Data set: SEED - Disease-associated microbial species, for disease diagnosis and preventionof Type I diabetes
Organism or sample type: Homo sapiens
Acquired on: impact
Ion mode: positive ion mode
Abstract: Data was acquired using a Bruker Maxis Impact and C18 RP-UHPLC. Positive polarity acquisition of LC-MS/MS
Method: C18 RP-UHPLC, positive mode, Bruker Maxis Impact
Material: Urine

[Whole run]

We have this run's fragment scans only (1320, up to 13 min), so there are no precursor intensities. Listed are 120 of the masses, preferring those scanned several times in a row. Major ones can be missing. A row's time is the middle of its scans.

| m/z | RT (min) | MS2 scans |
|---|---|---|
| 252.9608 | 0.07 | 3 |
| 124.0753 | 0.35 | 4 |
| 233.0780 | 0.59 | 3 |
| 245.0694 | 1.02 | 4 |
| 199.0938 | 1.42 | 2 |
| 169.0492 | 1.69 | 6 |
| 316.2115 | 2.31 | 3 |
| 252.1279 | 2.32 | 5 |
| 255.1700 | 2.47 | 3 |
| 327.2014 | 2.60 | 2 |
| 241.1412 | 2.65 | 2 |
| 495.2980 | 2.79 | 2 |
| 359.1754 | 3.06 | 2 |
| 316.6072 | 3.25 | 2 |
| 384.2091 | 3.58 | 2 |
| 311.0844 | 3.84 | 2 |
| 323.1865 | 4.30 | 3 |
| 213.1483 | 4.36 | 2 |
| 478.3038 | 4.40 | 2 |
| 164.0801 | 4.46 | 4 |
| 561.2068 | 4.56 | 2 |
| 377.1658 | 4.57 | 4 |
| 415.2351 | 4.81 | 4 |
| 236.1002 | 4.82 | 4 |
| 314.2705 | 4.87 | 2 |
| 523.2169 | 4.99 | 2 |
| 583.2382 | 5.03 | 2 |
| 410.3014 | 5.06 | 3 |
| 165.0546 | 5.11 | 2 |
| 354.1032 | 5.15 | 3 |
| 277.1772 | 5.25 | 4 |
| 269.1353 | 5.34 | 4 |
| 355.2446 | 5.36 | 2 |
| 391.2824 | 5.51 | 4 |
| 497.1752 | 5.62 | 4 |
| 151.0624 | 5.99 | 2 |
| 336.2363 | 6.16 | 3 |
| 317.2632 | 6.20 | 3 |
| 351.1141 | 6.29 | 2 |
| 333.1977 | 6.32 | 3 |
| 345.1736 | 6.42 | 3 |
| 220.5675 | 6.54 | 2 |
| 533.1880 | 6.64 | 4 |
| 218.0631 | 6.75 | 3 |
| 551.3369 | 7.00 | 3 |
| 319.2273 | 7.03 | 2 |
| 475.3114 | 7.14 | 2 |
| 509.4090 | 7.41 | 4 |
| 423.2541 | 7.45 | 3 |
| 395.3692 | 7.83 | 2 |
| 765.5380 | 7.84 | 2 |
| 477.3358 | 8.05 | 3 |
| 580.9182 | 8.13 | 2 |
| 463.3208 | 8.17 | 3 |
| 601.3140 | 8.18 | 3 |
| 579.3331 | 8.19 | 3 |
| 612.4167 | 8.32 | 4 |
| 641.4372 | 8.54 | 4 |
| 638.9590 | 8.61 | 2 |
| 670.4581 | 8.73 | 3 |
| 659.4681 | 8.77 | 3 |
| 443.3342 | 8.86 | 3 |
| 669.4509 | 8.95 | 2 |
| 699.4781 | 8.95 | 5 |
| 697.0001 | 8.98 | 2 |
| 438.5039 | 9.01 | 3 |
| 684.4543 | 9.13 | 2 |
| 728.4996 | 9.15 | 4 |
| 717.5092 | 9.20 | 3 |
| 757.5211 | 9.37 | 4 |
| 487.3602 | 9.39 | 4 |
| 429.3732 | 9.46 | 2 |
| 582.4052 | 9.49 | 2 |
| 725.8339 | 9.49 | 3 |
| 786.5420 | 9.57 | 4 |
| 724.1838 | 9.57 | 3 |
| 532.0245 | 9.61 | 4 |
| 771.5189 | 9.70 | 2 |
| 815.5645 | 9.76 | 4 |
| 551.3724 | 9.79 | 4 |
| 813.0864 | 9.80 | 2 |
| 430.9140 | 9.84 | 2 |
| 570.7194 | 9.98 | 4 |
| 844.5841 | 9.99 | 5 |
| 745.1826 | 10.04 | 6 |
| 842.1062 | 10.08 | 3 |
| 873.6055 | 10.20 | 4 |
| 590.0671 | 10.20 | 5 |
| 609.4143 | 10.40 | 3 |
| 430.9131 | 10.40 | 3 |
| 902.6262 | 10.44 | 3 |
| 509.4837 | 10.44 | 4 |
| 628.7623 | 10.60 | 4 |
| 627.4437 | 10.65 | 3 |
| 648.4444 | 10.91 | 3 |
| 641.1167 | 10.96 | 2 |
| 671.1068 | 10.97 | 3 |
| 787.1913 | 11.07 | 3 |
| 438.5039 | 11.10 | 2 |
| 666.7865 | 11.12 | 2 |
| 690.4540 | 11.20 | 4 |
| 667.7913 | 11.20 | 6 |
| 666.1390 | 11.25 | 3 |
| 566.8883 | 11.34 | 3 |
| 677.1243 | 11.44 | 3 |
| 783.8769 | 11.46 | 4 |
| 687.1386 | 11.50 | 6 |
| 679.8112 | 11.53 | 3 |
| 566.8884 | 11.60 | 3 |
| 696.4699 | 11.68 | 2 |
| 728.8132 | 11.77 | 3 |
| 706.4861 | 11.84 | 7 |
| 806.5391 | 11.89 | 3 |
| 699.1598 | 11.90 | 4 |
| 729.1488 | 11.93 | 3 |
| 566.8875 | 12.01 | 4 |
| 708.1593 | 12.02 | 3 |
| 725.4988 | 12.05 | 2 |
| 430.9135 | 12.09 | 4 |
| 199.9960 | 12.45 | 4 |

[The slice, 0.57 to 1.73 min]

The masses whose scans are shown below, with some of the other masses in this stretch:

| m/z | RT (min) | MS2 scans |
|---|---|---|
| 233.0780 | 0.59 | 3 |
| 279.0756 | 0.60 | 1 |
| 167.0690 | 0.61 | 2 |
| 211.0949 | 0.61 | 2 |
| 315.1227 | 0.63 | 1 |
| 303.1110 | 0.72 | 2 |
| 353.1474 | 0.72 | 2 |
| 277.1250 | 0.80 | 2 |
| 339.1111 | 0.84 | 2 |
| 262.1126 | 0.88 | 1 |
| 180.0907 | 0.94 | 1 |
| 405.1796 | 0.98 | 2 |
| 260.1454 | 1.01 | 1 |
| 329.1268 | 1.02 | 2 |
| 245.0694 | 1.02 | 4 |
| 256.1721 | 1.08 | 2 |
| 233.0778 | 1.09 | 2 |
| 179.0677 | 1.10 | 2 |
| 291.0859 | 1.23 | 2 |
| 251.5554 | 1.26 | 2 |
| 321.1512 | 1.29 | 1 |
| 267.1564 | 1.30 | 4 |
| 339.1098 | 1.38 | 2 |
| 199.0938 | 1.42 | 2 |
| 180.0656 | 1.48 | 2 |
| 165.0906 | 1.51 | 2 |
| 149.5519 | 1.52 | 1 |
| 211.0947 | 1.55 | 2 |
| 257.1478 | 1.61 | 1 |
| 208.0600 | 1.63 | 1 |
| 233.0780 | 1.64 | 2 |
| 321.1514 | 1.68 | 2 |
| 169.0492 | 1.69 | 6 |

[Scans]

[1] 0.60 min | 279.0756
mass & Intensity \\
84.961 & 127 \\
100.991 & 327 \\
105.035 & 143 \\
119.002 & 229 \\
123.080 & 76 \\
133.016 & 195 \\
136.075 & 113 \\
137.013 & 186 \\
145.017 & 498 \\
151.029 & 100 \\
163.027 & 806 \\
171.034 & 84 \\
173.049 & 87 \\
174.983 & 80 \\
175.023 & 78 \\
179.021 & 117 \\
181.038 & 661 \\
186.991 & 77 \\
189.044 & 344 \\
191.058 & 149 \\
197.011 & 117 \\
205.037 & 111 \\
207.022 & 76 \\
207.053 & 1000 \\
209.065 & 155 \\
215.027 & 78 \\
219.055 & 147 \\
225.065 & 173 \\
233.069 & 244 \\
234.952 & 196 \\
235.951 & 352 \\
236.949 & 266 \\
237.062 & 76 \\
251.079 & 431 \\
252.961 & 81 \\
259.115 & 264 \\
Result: Losses from the precursor: CO to 251.079, CH2O2 to 233.069, C2H4O2 to 219.055, C6H10O4 to 133.016.

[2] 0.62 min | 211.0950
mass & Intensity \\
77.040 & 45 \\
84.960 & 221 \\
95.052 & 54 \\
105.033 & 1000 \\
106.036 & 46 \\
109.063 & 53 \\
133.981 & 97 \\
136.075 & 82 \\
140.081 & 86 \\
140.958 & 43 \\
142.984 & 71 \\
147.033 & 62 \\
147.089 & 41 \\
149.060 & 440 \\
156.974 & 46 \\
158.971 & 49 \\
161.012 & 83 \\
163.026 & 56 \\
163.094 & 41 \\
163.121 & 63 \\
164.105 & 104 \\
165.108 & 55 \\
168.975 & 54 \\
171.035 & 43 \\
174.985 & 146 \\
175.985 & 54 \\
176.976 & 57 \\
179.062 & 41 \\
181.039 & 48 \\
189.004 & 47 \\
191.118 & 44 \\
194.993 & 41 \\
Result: [M+H]+ of C11H14O4; best candidate, uncertain: 2-(2-Hydroxyethoxy)ethyl benzoate, O=C(OCCOCCO)c1ccccc1. Class: Benzene and substituted derivatives. This scan alone may not settle the call.
Possible structures for C11H14O4 [M+H]+ (probability):
- 68% 2-(2-Hydroxyethoxy)ethyl benzoate, O=C(OCCOCCO)c1ccccc1
- 32% other
Peak assignments:
- 77.040 = C6H5+ (loss of C5H10O4)
- 105.033 = C7H5O+ (loss of C4H10O3)
- 109.063 = C7H9O+ (loss of C4H6O3)
- 149.060 = C9H9O2+ (loss of C2H6O2)

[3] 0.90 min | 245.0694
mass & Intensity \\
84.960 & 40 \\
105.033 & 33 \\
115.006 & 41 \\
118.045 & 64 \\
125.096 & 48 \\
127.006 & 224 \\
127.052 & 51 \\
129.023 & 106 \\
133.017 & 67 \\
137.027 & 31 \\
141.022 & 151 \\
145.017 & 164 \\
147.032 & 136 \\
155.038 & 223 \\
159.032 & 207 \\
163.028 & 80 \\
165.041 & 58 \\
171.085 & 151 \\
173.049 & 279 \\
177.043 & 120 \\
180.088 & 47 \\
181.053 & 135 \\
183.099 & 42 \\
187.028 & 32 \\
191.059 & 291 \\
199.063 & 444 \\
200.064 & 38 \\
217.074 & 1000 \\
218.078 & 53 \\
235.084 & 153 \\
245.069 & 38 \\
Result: Candidate ion formulas, none certain: C8H13N4O3S+ 0.30. Losses from the precursor: CO to 217.074, CH2O2 to 199.063, CH2O2 + H2O to 181.053.

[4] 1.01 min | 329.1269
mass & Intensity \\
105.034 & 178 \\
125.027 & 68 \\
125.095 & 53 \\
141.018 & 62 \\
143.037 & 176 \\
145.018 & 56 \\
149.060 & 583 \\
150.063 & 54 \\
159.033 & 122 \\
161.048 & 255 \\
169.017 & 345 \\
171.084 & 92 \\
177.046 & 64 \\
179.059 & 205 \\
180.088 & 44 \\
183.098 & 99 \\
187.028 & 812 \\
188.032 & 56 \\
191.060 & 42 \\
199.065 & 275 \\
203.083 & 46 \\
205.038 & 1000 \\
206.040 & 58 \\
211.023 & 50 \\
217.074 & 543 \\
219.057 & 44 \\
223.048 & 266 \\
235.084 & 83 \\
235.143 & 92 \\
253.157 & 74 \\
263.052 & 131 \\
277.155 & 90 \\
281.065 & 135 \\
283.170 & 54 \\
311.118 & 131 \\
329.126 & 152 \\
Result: Likely metal adduct ion.

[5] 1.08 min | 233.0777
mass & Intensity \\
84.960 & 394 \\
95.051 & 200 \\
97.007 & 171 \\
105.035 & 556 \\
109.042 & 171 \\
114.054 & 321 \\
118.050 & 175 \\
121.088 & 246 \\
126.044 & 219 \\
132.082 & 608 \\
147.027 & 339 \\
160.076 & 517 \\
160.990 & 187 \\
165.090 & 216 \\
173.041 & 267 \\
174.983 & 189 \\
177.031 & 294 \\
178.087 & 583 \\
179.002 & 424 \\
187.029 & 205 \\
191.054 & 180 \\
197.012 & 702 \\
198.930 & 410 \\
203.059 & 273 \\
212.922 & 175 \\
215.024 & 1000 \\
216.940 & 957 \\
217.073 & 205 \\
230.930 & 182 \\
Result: Composition C11H14NaO4+; not identified further. This ion alone may not settle the call. Some main peaks are unassigned, so the spectrum may be mixed.

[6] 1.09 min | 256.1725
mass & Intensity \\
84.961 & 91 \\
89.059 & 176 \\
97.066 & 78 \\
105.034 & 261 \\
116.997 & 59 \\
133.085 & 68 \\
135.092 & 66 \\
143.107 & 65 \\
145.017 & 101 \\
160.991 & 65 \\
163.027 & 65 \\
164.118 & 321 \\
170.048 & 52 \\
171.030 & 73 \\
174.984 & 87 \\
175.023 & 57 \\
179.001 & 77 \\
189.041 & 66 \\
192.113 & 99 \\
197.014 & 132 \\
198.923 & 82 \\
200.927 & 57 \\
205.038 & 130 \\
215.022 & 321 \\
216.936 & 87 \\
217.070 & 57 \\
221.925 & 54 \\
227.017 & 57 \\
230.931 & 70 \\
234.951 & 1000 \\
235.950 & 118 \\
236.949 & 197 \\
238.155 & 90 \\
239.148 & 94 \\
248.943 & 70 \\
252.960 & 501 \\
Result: Ion formula probably C10H26NO6+. This scan alone may not settle the call. Some main peaks are unassigned, so the spectrum may be mixed.

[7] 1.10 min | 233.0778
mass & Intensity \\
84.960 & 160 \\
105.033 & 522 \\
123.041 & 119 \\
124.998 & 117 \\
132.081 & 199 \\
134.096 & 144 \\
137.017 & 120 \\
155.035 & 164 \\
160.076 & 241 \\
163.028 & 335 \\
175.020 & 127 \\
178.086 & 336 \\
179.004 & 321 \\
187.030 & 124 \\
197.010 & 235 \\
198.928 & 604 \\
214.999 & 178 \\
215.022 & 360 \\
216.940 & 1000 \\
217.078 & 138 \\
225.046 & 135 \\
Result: Likely inorganic or metal-containing ion. This scan alone may not settle the call.

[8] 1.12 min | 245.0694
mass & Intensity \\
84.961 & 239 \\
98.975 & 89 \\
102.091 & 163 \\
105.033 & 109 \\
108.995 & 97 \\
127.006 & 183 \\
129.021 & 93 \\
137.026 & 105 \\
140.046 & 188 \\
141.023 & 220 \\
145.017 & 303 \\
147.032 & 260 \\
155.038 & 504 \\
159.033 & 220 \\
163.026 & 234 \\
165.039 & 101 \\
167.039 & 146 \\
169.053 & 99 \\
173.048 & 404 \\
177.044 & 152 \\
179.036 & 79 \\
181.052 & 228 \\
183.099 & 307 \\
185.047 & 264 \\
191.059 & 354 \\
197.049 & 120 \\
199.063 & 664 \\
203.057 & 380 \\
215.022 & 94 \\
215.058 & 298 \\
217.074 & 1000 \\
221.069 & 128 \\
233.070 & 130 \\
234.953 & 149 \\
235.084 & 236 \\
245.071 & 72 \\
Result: Likely metal adduct ion. This scan alone may not settle the call.

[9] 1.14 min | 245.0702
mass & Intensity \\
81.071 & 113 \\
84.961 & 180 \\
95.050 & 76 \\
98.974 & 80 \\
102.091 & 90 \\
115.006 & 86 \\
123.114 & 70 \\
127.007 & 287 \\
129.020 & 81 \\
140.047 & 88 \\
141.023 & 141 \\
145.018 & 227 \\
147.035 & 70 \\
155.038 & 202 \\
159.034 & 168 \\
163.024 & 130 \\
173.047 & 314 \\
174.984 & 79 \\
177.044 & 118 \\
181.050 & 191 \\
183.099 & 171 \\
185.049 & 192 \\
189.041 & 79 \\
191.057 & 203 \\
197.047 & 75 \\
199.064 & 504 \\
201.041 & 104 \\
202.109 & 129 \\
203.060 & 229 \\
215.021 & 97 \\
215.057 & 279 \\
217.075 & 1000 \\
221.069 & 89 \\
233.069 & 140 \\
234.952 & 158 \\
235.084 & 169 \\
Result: Likely metal adduct ion. This scan alone may not settle the call.

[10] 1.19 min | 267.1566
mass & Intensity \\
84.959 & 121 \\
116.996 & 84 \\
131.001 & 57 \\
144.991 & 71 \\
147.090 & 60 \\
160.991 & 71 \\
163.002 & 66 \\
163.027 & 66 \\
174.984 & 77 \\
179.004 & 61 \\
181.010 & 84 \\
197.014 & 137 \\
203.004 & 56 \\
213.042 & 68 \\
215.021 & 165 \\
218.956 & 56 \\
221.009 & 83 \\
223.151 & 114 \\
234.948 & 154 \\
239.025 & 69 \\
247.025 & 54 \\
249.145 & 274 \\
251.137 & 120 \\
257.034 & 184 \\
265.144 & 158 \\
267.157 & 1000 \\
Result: Ion formula probably C13H24NaO4+. This scan alone may not settle the call.

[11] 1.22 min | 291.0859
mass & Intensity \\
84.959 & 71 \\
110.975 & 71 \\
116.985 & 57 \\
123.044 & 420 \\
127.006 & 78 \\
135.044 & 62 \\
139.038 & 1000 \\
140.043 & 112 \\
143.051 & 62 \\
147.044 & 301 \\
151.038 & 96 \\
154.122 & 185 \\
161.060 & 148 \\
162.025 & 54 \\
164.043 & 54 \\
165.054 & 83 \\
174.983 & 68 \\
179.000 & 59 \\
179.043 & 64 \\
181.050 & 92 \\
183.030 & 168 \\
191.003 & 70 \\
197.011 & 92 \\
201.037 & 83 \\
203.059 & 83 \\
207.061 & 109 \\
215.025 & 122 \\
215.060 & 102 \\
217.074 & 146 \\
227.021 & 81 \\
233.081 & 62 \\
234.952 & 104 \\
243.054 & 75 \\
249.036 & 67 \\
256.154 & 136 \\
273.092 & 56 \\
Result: Ion C15H15O6+, likely [M+H]+ of C15H14O6; structure open. Class: Flavonoids.
Possible structures for C15H14O6 [M+H]+ (probability):
- 26% epicatechin, Oc1cc(O)c2c(c1)OC(c1ccc(O)c(O)c1)C(O)C2
- 5% 3`,4,4`,5,7-Pentahydroxyflavan, Oc1cc(O)c2c(c1)OC(c1ccc(O)c(O)c1)CC2O
- 69% other
Peak assignments:
- 123.044 = C7H7O2+ (loss of C8H8O4)
- 135.044 = C8H7O2+ (loss of C7H8O4)
- 139.038 = C7H7O3+ (loss of C8H8O3)
- 143.051 = C10H7O+ (loss of C5H8O5)
- 147.044 = C9H7O2+ (loss of C6H8O4)
- 151.038 = C8H7O3+ (loss of C7H8O3)
- 161.060 = C10H9O2+ (loss of C5H6O4)
- 165.054 = C9H9O3+ (loss of C6H6O3)
- 181.050 = C9H9O4+ (loss of C6H6O2)
- 183.030 = C8H7O5+ (loss of C7H8O)
- 201.037 = C8H9O6+ (loss of C7H6)
- 233.081 = C13H13O4+ (loss of C2H2O2)

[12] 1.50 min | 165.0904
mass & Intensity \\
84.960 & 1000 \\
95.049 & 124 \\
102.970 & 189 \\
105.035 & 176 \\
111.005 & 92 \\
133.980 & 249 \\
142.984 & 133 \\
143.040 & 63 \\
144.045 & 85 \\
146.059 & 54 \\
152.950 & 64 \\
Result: Ion C10H13O2+, likely [M+H]+ of C10H12O2; structure open. Some main peaks are unassigned, so the spectrum may be mixed.

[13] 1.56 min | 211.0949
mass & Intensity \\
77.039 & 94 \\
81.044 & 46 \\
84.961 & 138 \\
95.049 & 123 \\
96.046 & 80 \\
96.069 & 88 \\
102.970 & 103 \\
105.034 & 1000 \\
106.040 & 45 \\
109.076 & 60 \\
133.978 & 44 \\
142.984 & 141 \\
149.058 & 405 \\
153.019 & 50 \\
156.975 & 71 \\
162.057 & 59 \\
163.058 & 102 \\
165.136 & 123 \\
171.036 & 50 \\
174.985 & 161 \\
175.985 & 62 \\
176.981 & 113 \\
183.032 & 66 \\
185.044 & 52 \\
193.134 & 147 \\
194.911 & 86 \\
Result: [M+H]+ of C11H14O4; best candidate, uncertain: 2-(2-Hydroxyethoxy)ethyl benzoate, O=C(OCCOCCO)c1ccccc1. Class: Benzene and substituted derivatives. This scan alone may not settle the call.
Possible structures for C11H14O4 [M+H]+ (probability):
- 67% 2-(2-Hydroxyethoxy)ethyl benzoate, O=C(OCCOCCO)c1ccccc1
- 33% other
Peak assignments:
- 77.039 = C6H5+ (loss of C5H10O4)
- 95.049 = C6H7O+ (loss of C5H8O3)
- 105.034 = C7H5O+ (loss of C4H10O3)
- 149.058 = C9H9O2+ (loss of C2H6O2)
- 153.019 = C7H5O4+ (loss of C4H10)

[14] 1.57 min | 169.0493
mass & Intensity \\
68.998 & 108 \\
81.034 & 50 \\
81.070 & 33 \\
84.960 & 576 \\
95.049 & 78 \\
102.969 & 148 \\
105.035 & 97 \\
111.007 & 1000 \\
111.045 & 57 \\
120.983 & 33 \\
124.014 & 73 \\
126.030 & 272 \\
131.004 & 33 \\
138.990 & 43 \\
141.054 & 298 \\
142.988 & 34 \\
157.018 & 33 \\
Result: [M+H]+ of C8H8O4; best candidate, uncertain: 2,6-Dimethoxyquinone, COC1=CC(=O)C=C(OC)C1=O. Class: Organooxygen compounds.
Possible structures for C8H8O4 [M+H]+ (probability):
- 58% 2,6-Dimethoxyquinone, COC1=CC(=O)C=C(OC)C1=O
- 14% 2,5-Dimethoxy-1,4-benzoquinone, COC1=CC(=O)C(OC)=CC1=O
- 5% 4,5-dimethoxycyclohexa-3,5-diene-1,2-dione, COC1=CC(=O)C(=O)C=C1OC
- 4% 3,5-dimethoxycyclohexa-3,5-diene-1,2-dione, COC1=CC(=O)C(=O)C(OC)=C1
- 19% other
Peak assignments:
- 68.998 = C3HO2+ (loss of C5H8O2)
- 81.034 = C5H5O+ (loss of C3H4O3)
- 95.049 = C6H7O+ (loss of C2H2O3)
- 105.035 = C7H5O+ (loss of CH2O2 + H2O)
- 111.007 = C5H3O3+ (loss of C3H6O)
- 111.045 = C6H7O2+ (loss of C2H2O2)
- 141.054 = C7H9O3+ (loss of CO)

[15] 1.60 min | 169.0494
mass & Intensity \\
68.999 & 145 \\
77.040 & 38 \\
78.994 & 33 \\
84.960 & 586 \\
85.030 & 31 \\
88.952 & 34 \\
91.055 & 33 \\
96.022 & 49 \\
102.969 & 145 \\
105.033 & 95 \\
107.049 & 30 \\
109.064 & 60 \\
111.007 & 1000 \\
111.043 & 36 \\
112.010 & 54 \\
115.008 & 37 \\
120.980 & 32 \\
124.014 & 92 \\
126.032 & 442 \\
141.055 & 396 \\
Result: [M+H]+ of C8H8O4; best candidate, uncertain: 2,6-Dimethoxyquinone, COC1=CC(=O)C=C(OC)C1=O. Class: Organooxygen compounds.
Possible structures for C8H8O4 [M+H]+ (probability):
- 58% 2,6-Dimethoxyquinone, COC1=CC(=O)C=C(OC)C1=O
- 14% 2,5-Dimethoxy-1,4-benzoquinone, COC1=CC(=O)C(OC)=CC1=O
- 5% 4,5-dimethoxycyclohexa-3,5-diene-1,2-dione, COC1=CC(=O)C(=O)C=C1OC
- 4% 3,5-dimethoxycyclohexa-3,5-diene-1,2-dione, COC1=CC(=O)C(=O)C(OC)=C1
- 19% other
Peak assignments:
- 68.999 = C3HO2+ (loss of C5H8O2)
- 105.033 = C7H5O+ (loss of CH2O2 + H2O)
- 111.007 = C5H3O3+ (loss of C3H6O)
- 141.055 = C7H9O3+ (loss of CO)

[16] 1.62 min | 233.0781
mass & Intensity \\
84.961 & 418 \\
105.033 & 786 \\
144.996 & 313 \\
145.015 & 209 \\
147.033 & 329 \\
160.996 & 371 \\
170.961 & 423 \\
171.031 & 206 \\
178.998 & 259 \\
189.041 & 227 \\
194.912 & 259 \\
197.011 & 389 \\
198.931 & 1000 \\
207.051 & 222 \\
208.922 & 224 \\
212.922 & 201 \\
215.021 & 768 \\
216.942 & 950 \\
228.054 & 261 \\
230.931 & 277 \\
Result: Composition C11H14NaO4+; not identified further. This ion alone may not settle the call. Some main peaks are unassigned, so the spectrum may be mixed.

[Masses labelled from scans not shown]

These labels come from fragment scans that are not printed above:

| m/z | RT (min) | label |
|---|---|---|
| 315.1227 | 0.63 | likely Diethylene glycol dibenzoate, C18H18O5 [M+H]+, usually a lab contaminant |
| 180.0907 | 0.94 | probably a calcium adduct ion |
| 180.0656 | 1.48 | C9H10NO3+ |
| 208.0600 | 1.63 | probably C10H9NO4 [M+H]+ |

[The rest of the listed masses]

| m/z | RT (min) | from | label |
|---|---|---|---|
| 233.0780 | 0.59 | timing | probably [M+Na]+ of the molecule that gives 211.0949 (tentatively 2-(2-Hydroxyethoxy)ethyl benzoate), usually a lab contaminant |
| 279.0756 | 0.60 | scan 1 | unknown |
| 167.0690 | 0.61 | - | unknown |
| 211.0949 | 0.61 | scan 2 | tentatively 2-(2-Hydroxyethoxy)ethyl benzoate, C11H14O4 [M+H]+, usually a lab contaminant |
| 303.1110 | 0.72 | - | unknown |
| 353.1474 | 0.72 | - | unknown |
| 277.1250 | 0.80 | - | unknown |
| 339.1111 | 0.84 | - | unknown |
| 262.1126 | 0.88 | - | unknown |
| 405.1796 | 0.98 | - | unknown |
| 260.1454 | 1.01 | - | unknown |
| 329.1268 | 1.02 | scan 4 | probably a metal adduct ion |
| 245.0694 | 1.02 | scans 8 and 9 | probably a metal adduct ion |
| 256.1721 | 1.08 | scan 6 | tentatively C10H26NO6+ (the spectrum may be mixed) |
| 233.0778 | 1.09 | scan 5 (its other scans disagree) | probably C11H14NaO4+ (the spectrum may be mixed) |
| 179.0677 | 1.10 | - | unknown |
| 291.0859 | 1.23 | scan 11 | probably C15H14O6 [M+H]+ |
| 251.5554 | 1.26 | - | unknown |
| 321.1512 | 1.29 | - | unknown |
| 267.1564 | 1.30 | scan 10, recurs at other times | tentatively C13H24NaO4+ (perhaps background, or a peak's tail) |
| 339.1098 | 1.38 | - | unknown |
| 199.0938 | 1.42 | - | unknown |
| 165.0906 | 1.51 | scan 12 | probably C10H12O2 [M+H]+ (the spectrum may be mixed) |
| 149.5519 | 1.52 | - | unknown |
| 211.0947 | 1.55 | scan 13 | tentatively 2-(2-Hydroxyethoxy)ethyl benzoate, C11H14O4 [M+H]+, usually a lab contaminant |
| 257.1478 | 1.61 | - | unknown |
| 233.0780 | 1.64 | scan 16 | probably C11H14NaO4+ (the spectrum may be mixed) |
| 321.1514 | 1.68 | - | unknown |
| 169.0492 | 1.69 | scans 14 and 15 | tentatively 2,6-Dimethoxyquinone, C8H8O4 [M+H]+ |

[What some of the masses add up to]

- At 0.61 min, 2 masses probably come from one molecule, tentatively 2-(2-Hydroxyethoxy)ethyl benzoate (C11H14O4), usually a lab contaminant: 211.0949 [M+H]+ and 233.0780 [M+Na]+.